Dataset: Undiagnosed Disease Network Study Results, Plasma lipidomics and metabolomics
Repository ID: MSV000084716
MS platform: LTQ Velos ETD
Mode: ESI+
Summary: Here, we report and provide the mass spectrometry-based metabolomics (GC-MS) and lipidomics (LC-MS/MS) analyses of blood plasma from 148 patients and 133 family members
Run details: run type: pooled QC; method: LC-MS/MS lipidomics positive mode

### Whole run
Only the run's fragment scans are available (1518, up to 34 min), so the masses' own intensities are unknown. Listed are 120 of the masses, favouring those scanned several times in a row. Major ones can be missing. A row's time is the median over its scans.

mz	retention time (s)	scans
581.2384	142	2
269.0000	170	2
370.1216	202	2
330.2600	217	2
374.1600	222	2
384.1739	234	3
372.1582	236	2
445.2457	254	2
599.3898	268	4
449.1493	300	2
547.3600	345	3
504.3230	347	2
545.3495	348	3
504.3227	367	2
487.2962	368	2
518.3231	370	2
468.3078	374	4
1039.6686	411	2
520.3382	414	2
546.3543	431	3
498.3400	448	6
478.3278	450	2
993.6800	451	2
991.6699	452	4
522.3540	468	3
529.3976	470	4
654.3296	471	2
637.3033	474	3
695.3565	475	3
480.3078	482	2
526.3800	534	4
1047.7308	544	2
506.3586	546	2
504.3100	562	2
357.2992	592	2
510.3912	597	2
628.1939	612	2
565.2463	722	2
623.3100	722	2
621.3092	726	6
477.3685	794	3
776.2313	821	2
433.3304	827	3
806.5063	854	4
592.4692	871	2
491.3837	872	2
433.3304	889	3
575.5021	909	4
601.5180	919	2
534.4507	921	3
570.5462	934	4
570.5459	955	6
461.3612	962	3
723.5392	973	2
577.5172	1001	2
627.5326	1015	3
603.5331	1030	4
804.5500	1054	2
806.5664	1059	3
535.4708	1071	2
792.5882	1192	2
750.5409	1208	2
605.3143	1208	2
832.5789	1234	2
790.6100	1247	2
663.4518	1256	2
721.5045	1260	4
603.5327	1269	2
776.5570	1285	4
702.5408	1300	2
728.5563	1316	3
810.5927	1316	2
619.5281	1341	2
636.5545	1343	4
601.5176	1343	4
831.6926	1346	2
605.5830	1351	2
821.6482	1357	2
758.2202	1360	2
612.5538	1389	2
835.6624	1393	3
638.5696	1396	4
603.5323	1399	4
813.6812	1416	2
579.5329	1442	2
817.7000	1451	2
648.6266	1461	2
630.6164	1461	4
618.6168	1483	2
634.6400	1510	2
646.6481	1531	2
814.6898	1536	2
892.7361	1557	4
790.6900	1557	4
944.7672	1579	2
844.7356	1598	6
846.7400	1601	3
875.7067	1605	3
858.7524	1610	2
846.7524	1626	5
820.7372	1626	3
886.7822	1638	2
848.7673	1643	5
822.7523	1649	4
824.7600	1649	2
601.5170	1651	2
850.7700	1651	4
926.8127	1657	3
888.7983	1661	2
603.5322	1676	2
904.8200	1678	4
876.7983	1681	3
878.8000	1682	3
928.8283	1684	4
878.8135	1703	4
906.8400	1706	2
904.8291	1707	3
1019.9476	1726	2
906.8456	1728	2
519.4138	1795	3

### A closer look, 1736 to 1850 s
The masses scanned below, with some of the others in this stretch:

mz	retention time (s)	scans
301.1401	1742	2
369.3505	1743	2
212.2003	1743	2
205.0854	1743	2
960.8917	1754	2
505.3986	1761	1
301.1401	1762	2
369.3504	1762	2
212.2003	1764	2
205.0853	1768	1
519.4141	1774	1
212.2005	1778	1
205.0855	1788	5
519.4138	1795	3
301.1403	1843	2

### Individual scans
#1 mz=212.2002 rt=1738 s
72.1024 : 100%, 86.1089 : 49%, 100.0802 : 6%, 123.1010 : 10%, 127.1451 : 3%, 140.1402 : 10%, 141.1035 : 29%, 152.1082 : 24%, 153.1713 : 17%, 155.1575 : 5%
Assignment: Ion formula probably C13H26NO+. Some main peaks are unassigned, so the spectrum may be mixed.

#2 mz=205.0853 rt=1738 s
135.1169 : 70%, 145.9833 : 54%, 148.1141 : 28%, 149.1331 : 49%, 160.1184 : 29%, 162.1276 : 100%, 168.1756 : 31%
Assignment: Ion formula C12H13O3+; adduct and structure open. This scan alone may not settle the call.

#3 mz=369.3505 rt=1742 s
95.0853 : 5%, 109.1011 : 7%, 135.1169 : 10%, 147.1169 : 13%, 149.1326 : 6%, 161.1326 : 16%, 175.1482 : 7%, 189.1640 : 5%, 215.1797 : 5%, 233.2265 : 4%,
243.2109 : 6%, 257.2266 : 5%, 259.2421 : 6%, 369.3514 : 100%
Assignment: Ion formula C27H45+; adduct and structure open. (p = 1.00). Class: Steroids and steroid derivatives.
Fragment ions:
95.0853: C7H11+
109.1011: C8H13+
135.1169: C10H15+
147.1169: C11H15+
149.1326: C11H17+
161.1326: C12H17+
175.1482: C13H19+
189.1640: C14H21+
215.1797: C16H23+
233.2265: C17H29+
243.2109: C18H27+
257.2266: C19H29+
259.2421: C19H31+
369.3514: C27H45+ (precursor)

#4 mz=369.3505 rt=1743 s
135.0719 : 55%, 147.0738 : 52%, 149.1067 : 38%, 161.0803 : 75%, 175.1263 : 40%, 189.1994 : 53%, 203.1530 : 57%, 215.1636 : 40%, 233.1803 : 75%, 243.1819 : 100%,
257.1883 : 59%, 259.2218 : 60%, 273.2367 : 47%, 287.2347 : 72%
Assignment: Ion formula probably C27H45+. This scan alone may not settle the call. Some main peaks are unassigned, so the spectrum may be mixed.

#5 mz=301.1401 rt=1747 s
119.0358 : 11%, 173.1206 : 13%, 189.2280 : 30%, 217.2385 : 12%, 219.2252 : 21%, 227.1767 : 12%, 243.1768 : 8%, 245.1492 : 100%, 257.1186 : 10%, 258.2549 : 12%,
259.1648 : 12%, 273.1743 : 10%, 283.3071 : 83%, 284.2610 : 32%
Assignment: Ion formula probably C16H22NaO4+. This scan alone may not settle the call.

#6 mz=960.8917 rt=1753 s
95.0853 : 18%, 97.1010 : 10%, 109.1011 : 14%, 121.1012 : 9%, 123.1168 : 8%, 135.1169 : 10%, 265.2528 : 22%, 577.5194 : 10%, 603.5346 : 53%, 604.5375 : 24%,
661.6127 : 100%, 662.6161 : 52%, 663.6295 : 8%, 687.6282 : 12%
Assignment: triacylglycerol; TG 58:2; C61H114O6; [M+NH4]+.
Fragment ions:
95.0853: C7H11+
97.1010: C7H13+
109.1011: C8H13+
121.1012: C9H13+
123.1168: C9H15+
135.1169: C10H15+
265.2528: C18H33O+
577.5194: C37H69O4+
603.5346: C39H71O4+
661.6127: C43H81O4+
663.6295: C43H83O4+
687.6282: C45H83O4+

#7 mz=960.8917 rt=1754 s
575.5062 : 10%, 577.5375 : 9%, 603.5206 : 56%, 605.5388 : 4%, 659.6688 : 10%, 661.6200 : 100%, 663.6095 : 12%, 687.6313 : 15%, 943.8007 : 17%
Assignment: Ion formula C61H118NO6+; adduct and structure open.

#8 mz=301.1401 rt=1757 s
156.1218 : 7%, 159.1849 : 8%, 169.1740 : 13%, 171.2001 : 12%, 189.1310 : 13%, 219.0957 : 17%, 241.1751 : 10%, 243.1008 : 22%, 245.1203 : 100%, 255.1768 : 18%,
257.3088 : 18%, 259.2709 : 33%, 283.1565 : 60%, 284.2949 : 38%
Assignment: Ion formula probably C16H22NaO4+. This scan alone may not settle the call.

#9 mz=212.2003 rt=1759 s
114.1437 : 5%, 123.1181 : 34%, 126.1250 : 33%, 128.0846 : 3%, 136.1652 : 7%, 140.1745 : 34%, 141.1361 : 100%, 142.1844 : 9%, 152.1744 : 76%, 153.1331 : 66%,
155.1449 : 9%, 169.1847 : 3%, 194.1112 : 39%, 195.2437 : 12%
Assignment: Ion formula probably C13H26NO+. Some main peaks are unassigned, so the spectrum may be mixed.

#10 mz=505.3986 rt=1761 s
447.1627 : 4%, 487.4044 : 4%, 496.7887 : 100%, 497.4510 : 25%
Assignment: Ion formula probably C30H53N2O4+. This scan alone may not settle the call. Some main peaks are unassigned, so the spectrum may be mixed.

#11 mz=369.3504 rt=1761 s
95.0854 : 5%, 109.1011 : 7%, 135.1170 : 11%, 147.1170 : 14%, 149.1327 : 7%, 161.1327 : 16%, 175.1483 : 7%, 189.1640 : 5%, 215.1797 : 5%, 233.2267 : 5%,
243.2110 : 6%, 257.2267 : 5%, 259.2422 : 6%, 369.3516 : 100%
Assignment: Ion formula C27H45+; adduct and structure open. (p = 1.00). Class: Steroids and steroid derivatives.
Fragment ions:
95.0854: C7H11+
109.1011: C8H13+
135.1170: C10H15+
147.1170: C11H15+
149.1327: C11H17+
161.1327: C12H17+
175.1483: C13H19+
189.1640: C14H21+
215.1797: C16H23+
233.2267: C17H29+
243.2110: C18H27+
257.2267: C19H29+
259.2422: C19H31+
369.3516: C27H45+ (precursor)

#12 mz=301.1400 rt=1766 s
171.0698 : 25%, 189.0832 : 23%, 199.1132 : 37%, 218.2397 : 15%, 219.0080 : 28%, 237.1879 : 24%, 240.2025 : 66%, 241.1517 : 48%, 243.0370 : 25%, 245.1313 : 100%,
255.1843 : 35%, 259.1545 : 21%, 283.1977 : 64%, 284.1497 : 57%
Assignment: Ion formula probably C16H22NaO4+. This scan alone may not settle the call.

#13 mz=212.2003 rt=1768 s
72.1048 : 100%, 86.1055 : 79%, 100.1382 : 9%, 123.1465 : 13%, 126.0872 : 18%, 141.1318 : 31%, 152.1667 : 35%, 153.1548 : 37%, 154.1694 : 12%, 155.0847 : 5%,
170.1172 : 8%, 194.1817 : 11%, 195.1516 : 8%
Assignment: Ion formula probably C13H26NO+. Some main peaks are unassigned, so the spectrum may be mixed.

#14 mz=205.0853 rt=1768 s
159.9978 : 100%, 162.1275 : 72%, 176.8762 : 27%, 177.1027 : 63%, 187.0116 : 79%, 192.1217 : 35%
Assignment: Ion formula probably C12H13O3+. This scan alone may not settle the call.

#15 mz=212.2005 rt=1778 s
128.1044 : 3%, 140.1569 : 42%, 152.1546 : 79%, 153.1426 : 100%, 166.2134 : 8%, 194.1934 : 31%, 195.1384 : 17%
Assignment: Ion formula probably C13H26NO+.

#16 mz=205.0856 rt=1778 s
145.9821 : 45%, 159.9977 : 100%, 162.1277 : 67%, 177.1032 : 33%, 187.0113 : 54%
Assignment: Ion formula C12H13O3+; adduct and structure open. This scan alone may not settle the call.

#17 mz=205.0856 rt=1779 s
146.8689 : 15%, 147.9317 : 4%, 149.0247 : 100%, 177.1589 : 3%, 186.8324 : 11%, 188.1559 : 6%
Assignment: Ion formula C12H13O3+; adduct and structure open. This scan alone may not settle the call.

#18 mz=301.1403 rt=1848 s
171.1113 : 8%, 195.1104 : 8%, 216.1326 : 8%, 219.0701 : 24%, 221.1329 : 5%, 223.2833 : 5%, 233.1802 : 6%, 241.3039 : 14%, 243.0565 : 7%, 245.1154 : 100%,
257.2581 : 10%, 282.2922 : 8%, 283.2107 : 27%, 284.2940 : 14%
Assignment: Ion formula C16H22NaO4+; adduct and structure open. (p = 0.92).
Fragment ions:
245.1154: C13H18NaO3+ (loss of C3H4O)

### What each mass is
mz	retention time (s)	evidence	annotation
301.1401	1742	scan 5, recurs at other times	tentatively C16H22NaO4+ (perhaps background, or a peak's tail)
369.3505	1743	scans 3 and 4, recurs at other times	C27H45+ (perhaps background, or a peak's tail)
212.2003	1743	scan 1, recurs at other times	tentatively C13H26NO+ (the spectrum may be mixed) (perhaps background, or a peak's tail)
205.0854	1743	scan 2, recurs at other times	probably C12H13O3+ (perhaps background, or a peak's tail)
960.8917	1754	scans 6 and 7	TG 58:2, C61H114O6 [M+NH4]+
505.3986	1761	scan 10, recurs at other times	tentatively C30H53N2O4+ (the spectrum may be mixed) (perhaps background, or a peak's tail)
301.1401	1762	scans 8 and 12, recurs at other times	tentatively C16H22NaO4+ (perhaps background, or a peak's tail)
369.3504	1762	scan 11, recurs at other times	C27H45+ (perhaps background, or a peak's tail)
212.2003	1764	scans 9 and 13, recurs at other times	tentatively C13H26NO+ (the spectrum may be mixed) (perhaps background, or a peak's tail)
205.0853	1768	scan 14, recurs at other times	tentatively C12H13O3+ (perhaps background, or a peak's tail)
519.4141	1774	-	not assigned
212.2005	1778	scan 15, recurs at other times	tentatively C13H26NO+ (perhaps background, or a peak's tail)
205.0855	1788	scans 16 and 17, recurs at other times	probably C12H13O3+ (perhaps background, or a peak's tail)
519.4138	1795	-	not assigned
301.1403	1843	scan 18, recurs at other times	C16H22NaO4+ (perhaps background, or a peak's tail)